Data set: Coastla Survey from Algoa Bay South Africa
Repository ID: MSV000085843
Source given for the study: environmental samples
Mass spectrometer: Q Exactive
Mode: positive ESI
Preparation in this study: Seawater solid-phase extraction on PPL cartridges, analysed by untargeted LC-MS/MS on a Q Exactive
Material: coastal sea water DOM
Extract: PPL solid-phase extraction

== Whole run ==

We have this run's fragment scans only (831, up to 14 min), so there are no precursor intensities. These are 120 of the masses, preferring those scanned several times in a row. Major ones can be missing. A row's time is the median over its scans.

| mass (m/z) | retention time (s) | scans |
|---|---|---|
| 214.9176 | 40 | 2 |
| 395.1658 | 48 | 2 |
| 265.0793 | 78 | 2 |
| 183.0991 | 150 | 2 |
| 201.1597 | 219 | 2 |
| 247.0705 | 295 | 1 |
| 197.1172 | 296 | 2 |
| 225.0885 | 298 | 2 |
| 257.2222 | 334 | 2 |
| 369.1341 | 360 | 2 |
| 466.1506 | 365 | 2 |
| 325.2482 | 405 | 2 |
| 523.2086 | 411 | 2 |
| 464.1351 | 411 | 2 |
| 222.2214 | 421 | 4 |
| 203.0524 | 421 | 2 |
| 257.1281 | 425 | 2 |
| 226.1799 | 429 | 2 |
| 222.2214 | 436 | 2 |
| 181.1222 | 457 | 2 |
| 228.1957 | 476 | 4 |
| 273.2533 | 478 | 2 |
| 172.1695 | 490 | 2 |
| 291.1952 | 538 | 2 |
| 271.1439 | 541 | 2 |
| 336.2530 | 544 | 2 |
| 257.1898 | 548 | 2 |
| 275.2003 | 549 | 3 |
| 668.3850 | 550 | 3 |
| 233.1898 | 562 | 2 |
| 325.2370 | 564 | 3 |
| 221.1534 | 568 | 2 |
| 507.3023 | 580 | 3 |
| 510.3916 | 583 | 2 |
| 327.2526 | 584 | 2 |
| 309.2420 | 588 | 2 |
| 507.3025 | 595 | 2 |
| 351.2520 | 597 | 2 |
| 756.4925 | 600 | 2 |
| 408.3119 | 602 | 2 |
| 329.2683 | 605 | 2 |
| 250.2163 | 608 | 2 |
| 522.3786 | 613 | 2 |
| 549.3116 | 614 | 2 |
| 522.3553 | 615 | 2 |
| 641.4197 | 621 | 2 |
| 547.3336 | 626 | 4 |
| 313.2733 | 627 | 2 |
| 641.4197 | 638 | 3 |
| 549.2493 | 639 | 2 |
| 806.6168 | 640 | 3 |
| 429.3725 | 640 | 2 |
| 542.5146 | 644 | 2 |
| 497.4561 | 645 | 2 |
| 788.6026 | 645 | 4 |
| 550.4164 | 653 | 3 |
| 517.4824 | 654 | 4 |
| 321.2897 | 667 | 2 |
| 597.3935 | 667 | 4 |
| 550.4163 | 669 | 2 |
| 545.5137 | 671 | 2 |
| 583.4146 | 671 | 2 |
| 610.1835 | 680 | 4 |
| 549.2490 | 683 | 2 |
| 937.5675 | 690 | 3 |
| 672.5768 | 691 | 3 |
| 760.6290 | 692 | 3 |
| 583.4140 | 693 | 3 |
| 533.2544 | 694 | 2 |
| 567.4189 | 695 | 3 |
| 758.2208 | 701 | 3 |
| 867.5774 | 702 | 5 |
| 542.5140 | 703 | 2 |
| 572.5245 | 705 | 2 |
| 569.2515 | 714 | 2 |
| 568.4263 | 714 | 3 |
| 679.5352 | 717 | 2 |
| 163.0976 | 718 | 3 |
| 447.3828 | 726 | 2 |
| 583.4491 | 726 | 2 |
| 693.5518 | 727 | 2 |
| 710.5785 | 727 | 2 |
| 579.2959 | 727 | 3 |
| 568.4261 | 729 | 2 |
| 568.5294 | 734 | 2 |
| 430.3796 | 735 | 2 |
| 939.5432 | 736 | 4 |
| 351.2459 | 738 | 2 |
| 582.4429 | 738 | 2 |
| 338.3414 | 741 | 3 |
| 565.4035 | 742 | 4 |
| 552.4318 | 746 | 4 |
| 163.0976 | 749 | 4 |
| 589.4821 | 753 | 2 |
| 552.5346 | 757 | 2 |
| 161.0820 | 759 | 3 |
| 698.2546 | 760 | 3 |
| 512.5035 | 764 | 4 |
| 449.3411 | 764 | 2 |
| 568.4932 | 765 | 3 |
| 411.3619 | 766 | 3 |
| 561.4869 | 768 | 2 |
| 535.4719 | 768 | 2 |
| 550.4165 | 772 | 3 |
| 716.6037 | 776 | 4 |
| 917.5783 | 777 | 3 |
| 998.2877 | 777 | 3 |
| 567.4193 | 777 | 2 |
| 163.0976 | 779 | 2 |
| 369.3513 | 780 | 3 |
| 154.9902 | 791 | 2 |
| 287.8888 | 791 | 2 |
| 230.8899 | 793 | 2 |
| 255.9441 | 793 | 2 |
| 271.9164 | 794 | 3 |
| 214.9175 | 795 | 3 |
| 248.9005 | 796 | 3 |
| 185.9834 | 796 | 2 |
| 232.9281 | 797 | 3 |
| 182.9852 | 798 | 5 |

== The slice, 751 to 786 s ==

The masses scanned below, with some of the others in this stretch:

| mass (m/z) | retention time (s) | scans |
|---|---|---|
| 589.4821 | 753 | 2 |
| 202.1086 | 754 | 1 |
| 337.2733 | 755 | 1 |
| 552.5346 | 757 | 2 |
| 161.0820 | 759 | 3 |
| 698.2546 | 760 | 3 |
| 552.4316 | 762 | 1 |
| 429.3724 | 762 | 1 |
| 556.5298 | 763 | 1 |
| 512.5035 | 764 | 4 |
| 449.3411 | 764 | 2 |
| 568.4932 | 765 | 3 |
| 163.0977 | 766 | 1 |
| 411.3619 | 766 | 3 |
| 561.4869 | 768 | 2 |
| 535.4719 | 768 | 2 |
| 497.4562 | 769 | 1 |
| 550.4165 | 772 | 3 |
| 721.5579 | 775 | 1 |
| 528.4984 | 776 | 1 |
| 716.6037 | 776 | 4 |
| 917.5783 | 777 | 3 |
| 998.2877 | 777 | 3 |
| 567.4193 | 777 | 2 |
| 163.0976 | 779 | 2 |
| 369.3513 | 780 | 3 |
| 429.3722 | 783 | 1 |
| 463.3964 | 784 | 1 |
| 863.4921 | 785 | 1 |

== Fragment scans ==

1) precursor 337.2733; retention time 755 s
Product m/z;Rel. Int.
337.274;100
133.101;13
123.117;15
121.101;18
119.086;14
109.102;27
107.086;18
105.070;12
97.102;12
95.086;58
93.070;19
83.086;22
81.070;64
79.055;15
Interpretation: Ion formula C21H37O3+; adduct and structure open.
Peaks:
  m/z 79.055 C6H7+
  m/z 81.070 C6H9+
  m/z 83.086 C6H11+
  m/z 93.070 C7H9+
  m/z 95.086 C7H11+
  m/z 97.102 C7H13+
  m/z 105.070 C8H9+
  m/z 107.086 C8H11+
  m/z 109.102 C8H13+
  m/z 119.086 C9H11+
  m/z 123.117 C9H15+
  m/z 133.101 C10H13+
  m/z 337.274 C21H37O3+ (precursor)

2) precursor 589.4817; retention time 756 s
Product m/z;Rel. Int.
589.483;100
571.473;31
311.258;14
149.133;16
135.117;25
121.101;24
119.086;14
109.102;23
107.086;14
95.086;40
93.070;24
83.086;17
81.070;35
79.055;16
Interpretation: Ion formula C37H65O5+; adduct and structure open. Likely class: Glycerolipids.
Peaks:
  m/z 79.055 C6H7+
  m/z 81.070 C6H9+
  m/z 83.086 C6H11+
  m/z 93.070 C7H9+
  m/z 95.086 C7H11+
  m/z 107.086 C8H11+
  m/z 109.102 C8H13+
  m/z 119.086 C9H11+
  m/z 135.117 C10H15+
  m/z 149.133 C11H17+
  m/z 311.258 C19H35O3+
  m/z 571.473 C37H63O4+
  m/z 589.483 C37H65O5+ (precursor)

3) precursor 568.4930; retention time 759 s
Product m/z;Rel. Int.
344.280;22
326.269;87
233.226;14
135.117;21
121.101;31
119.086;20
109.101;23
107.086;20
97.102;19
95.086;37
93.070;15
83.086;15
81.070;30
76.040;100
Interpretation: Ion C34H66NO5+, likely [M+H]+ of C34H65NO5; structure open. Likely class: Carboxylic acids and derivatives.
Peaks:
  m/z 76.040 C2H6NO2+
  m/z 81.070 C6H9+
  m/z 83.086 C6H11+
  m/z 93.070 C7H9+
  m/z 95.086 C7H11+
  m/z 97.102 C7H13+
  m/z 107.086 C8H11+
  m/z 109.101 C8H13+
  m/z 119.086 C9H11+
  m/z 135.117 C10H15+
  m/z 233.226 C17H29+
  m/z 344.280 C19H38NO4+
Structure candidates for C34H65NO5 [M+H]+, most likely first:
  CC(C)CCCCCCCCCCCC(=O)OC(CCCCCCCCCCCC(C)C)CC(=O)NCC(=O)O: 48%
  other: 52%

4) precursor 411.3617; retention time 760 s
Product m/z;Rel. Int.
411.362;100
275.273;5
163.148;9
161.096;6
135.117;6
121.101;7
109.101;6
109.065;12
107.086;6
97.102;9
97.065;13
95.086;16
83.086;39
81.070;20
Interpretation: Ion formula C29H47O+; adduct and structure open.
Peaks:
  m/z 81.070 C6H9+
  m/z 83.086 C6H11+
  m/z 95.086 C7H11+
  m/z 97.065 C6H9O+
  m/z 97.102 C7H13+
  m/z 107.086 C8H11+
  m/z 109.065 C7H9O+
  m/z 109.101 C8H13+
  m/z 135.117 C10H15+
  m/z 161.096 C11H13O+
  m/z 163.148 C12H19+
  m/z 275.273 C20H35+
  m/z 411.362 C29H47O+ (precursor)

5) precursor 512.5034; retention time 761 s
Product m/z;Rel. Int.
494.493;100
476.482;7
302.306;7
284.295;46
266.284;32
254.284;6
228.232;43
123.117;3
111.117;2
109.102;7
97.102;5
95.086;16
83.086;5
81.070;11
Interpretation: C32H65NO3, seen as [M+H]+: Cer 32:0;O2.
Peaks:
  m/z 95.086 C7H11+
  m/z 97.102 C7H13+
  m/z 109.102 C8H13+
  m/z 111.117 C8H15+
  m/z 123.117 C9H15+
  m/z 228.232 C14H30NO+
  m/z 254.284 C17H36N+
  m/z 266.284 C18H36N+
  m/z 284.295 C18H38NO+
  m/z 302.306 C18H40NO2+
  m/z 476.482 C32H62NO+
  m/z 494.493 C32H64NO2+

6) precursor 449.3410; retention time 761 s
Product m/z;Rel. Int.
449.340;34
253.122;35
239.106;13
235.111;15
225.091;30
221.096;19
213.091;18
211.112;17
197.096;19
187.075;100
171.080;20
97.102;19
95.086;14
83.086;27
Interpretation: Ion C31H45O2+, likely [M+H]+ of C31H44O2; structure open. Likely class: Prenol lipids.
Peaks:
  m/z 83.086 C6H11+
  m/z 95.086 C7H11+
  m/z 97.102 C7H13+
  m/z 171.080 C12H11O+
  m/z 187.075 C12H11O2+
  m/z 197.096 C14H13O+
  m/z 211.112 C15H15O+
  m/z 213.091 C14H13O2+
  m/z 221.096 C16H13O+
  m/z 225.091 C15H13O2+
  m/z 235.111 C17H15O+
  m/z 239.106 C16H15O2+
  m/z 253.122 C17H17O2+
  m/z 449.340 C31H45O2+ (precursor)

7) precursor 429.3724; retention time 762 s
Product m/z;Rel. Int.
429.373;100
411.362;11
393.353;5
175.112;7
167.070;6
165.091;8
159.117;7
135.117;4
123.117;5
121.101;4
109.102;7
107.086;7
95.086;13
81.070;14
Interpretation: [M+H]+ of C29H48O2; a weak lead is CCC(CCC(C)C1CCC2C3C(=O)C=C4CC(O)CCC4(C)C3CCC12C)C(C)C or something close to it.
Peaks:
  m/z 81.070 C6H9+
  m/z 95.086 C7H11+
  m/z 107.086 C8H11+
  m/z 109.102 C8H13+
  m/z 123.117 C9H15+
  m/z 135.117 C10H15+
  m/z 159.117 C12H15+
  m/z 165.091 C10H13O2+
  m/z 175.112 C12H15O+
  m/z 393.353 C29H45+
  m/z 411.362 C29H47O+
  m/z 429.373 C29H49O2+ (precursor)
Structure candidates for C29H48O2 [M+H]+, most likely first:
  CCC(CCC(C)C1CCC2C3C(=O)C=C4CC(O)CCC4(C)C3CCC12C)C(C)C: 36%
  Stigmastane-3,6-dione, CCC(CCC(C)C1CCC2C3CC(=O)C4CC(=O)CCC4(C)C3CCC12C)C(C)C: 5%
  CCC(CCC(C)C1CCC2C3C(C=O)=C4CC(O)CCC4(C)C3CCC12C)C(C)C: 5%
  CCC(CCC(C)C1CCC2C3C(=O)C(=O)C4CCCCC4(C)C3CCC12C)C(C)C: 4%
  CC(C)C(CCO)CCC(C)C1CCC2C3C(=O)C=C4CCCCC4(C)C3CCC12C: 3%
  other: 47%

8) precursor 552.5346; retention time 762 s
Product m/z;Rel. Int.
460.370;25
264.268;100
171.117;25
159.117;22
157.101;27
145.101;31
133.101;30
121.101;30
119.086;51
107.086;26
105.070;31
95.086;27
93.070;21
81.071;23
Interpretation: Lipid: Cer 18:1;O2/17:0 (C35H69NO3, [M+H]+).
Peaks:
  m/z 81.071 C6H9+
  m/z 93.070 C7H9+
  m/z 95.086 C7H11+
  m/z 105.070 C8H9+
  m/z 107.086 C8H11+
  m/z 119.086 C9H11+
  m/z 133.101 C10H13+
  m/z 145.101 C11H13+
  m/z 157.101 C12H13+
  m/z 159.117 C12H15+
  m/z 171.117 C13H15+
  m/z 264.268 C18H34N+

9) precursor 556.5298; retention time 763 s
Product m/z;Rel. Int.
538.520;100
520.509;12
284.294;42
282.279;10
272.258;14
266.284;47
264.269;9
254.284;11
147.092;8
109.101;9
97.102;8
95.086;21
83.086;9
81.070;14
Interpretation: Probably Cer 34:0;O3, C34H69NO4, as [M+H]+.
Peaks:
  m/z 81.070 C6H9+
  m/z 83.086 C6H11+
  m/z 95.086 C7H11+
  m/z 97.102 C7H13+
  m/z 109.101 C8H13+
  m/z 254.284 C17H36N+
  m/z 264.269 C18H34N+
  m/z 266.284 C18H36N+
  m/z 272.258 C16H34NO2+
  m/z 282.279 C18H36NO+
  m/z 520.509 C34H66NO2+
  m/z 538.520 C34H68NO3+

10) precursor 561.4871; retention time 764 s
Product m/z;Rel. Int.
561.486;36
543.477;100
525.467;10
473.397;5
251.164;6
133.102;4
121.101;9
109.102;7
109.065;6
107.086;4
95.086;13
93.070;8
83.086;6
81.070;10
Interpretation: Ion formula C36H65O4+; adduct and structure open.
Peaks:
  m/z 81.070 C6H9+
  m/z 83.086 C6H11+
  m/z 93.070 C7H9+
  m/z 95.086 C7H11+
  m/z 107.086 C8H11+
  m/z 109.065 C7H9O+
  m/z 109.102 C8H13+
  m/z 251.164 C15H23O3+
  m/z 525.467 C36H61O2+
  m/z 543.477 C36H63O3+
  m/z 561.486 C36H65O4+ (precursor)

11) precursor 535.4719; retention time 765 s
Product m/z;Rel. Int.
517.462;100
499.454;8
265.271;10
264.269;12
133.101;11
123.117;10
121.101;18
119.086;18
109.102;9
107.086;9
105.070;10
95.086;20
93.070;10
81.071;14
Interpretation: Formula only (level 4): C34H62O4, [M+H]+.
Peaks:
  m/z 81.071 C6H9+
  m/z 93.070 C7H9+
  m/z 95.086 C7H11+
  m/z 105.070 C8H9+
  m/z 107.086 C8H11+
  m/z 109.102 C8H13+
  m/z 119.086 C9H11+
  m/z 123.117 C9H15+
  m/z 133.101 C10H13+
  m/z 517.462 C34H61O3+

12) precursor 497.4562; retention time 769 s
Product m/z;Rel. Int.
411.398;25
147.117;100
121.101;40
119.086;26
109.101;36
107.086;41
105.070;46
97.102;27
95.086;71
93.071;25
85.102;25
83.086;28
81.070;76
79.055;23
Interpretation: Tentative composition C31H61O4+.
Peaks:
  m/z 79.055 C6H7+
  m/z 81.070 C6H9+
  m/z 83.086 C6H11+
  m/z 85.102 C6H13+
  m/z 93.071 C7H9+
  m/z 95.086 C7H11+
  m/z 97.102 C7H13+
  m/z 105.070 C8H9+
  m/z 107.086 C8H11+
  m/z 109.101 C8H13+
  m/z 119.086 C9H11+
  m/z 147.117 C11H15+

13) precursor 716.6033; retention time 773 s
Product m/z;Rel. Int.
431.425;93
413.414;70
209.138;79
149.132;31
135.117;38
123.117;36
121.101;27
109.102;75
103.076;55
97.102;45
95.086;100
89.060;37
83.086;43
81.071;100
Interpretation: Tentative formulas, best first: C41H82NO8+, score 0.86. The first would be C41H81NO8 as [M+H]+. Assuming C41H82NO8+: fragment formulas: 209.138 C9H21O5+, 149.132 C11H17+, 135.117 C10H15+, 123.117 C9H15+, 109.102 C8H13+, 103.076 C5H11O2+, 97.102 C7H13+, 95.086 C7H11+, 83.086 C6H11+, 81.071 C6H9+.

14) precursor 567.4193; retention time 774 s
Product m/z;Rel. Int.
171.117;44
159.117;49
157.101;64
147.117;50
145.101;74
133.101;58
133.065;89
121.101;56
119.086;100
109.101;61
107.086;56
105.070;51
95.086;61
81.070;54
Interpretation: Ion C40H55O2+, likely [M+H]+ of C40H54O2; structure open.
Peaks:
  m/z 81.070 C6H9+
  m/z 95.086 C7H11+
  m/z 105.070 C8H9+
  m/z 107.086 C8H11+
  m/z 109.101 C8H13+
  m/z 119.086 C9H11+
  m/z 133.065 C9H9O+
  m/z 133.101 C10H13+
  m/z 145.101 C11H13+
  m/z 147.117 C11H15+
  m/z 157.101 C12H13+
  m/z 159.117 C12H15+
  m/z 171.117 C13H15+
Structure candidates for C40H54O2 [M+H]+, most likely first:
  3'-Hydroxyechinenone, CC(C=CC=C(C)C=CC1=C(C)CC(O)CC1(C)C)=CC=CC=C(C)C=CC=C(C)C=CC1=C(C)C(=O)CCC1(C)C: 17%
  4'-hydroxyechinenone, CC(C=CC=C(C)C=CC1=C(C)C(=O)CCC1(C)C)=CC=CC=C(C)C=CC=C(C)C=CC1=C(C)C(O)CCC1(C)C: 10%
  CC(C=CC=C(C)C=CC1=C(C)C(=O)CCC1(C)C)=CC=CC=C(C)C=CC=C(C)C=CC1=C(C)CCC(O)C1(C)C: 4%
  other: 69%

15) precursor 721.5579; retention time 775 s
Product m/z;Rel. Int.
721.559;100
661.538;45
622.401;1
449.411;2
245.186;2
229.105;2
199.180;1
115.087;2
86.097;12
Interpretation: Mass differences fit C2H4O2 to 661.538. By mass alone: 86.097 C5H12N+. Commonly read as 86.097 (leucine or isoleucine immonium), though other structures fit.

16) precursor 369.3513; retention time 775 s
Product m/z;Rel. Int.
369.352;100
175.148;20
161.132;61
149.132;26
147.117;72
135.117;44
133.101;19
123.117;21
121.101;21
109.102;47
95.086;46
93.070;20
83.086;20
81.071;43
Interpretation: Ion formula C27H45+; adduct and structure open.
Peaks:
  m/z 81.071 C6H9+
  m/z 83.086 C6H11+
  m/z 93.070 C7H9+
  m/z 95.086 C7H11+
  m/z 109.102 C8H13+
  m/z 123.117 C9H15+
  m/z 133.101 C10H13+
  m/z 135.117 C10H15+
  m/z 147.117 C11H15+
  m/z 149.132 C11H17+
  m/z 161.132 C12H17+
  m/z 175.148 C13H19+
  m/z 369.352 C27H45+ (precursor)

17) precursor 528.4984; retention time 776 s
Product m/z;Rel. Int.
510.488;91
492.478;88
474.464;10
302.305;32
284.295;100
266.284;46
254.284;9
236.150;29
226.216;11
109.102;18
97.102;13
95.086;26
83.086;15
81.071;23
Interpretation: Ion C32H66NO4+, likely [M+H]+ of C32H65NO4; structure open.
Peaks:
  m/z 81.071 C6H9+
  m/z 83.086 C6H11+
  m/z 95.086 C7H11+
  m/z 97.102 C7H13+
  m/z 109.102 C8H13+
  m/z 226.216 C14H28NO+
  m/z 254.284 C17H36N+
  m/z 266.284 C18H36N+
  m/z 284.295 C18H38NO+
  m/z 302.305 C18H40NO2+
  m/z 492.478 C32H62NO2+
  m/z 510.488 C32H64NO3+

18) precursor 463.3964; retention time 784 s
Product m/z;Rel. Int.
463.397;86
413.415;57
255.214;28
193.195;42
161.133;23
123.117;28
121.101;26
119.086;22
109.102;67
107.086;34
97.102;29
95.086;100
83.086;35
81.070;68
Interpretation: Tentative formulas, best first: C30H55OS+, score 0.67. Assuming C30H55OS+: assigned product ions: 413.415 C30H53+, 255.214 C16H31S+, 193.195 C14H25+, 161.133 C12H17+, 123.117 C9H15+, 119.086 C9H11+, 109.102 C8H13+, 107.086 C8H11+, 97.102 C7H13+, 95.086 C7H11+, 83.086 C6H11+, 81.070 C6H9+.

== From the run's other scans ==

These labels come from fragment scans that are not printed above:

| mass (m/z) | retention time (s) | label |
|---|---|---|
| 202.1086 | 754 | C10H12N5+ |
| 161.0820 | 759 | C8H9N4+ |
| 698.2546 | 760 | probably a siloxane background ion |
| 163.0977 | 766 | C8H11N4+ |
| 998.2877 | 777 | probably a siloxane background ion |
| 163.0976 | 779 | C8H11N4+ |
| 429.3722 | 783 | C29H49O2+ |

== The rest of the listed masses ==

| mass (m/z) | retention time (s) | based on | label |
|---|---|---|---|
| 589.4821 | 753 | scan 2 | C37H65O5+ |
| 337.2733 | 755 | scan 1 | C21H37O3+ |
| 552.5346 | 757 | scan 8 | Cer 18:1;O2/17:0, C35H69NO3 [M+H]+ |
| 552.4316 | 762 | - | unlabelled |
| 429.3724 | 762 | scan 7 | tentatively CCC(CCC(C)C1CCC2C3C(=O)C=C4CC(O)CCC4(C)C3CCC12C)C(C)C or an isomer, C29H48O2 [M+H]+ |
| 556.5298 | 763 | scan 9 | likely Cer 34:0;O3, C34H69NO4 [M+H]+ |
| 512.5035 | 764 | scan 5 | putatively Cer 32:0;O2, C32H65NO3 [M+H]+ |
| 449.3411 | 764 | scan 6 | probably C31H44O2 [M+H]+ |
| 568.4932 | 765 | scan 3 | probably C34H65NO5 [M+H]+ |
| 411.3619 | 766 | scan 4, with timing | probably [M+H-H2O]+ of the molecule that gives 429.3724 (C29H48O2) |
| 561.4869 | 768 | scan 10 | C36H65O4+ |
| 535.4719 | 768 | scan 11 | probably C34H62O4 [M+H]+ |
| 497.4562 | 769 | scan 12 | tentatively C31H61O4+ |
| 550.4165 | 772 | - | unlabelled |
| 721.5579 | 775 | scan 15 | unlabelled |
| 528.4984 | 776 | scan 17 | probably C32H65NO4 [M+H]+ |
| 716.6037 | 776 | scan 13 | unlabelled |
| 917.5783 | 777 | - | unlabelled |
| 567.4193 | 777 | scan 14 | probably C40H54O2 [M+H]+ |
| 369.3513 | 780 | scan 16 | C27H45+ |
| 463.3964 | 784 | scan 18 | unlabelled |
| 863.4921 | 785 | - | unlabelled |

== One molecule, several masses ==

- At 762 s, 2 masses probably come from one molecule, tentatively CCC(CCC(C)C1CCC2C3C(=O)C=C4CC(O)CCC4(C)C3CCC12C)C(C)C or an isomer (C29H48O2): 429.3724 [M+H]+ and 411.3619 [M+H-H2O]+.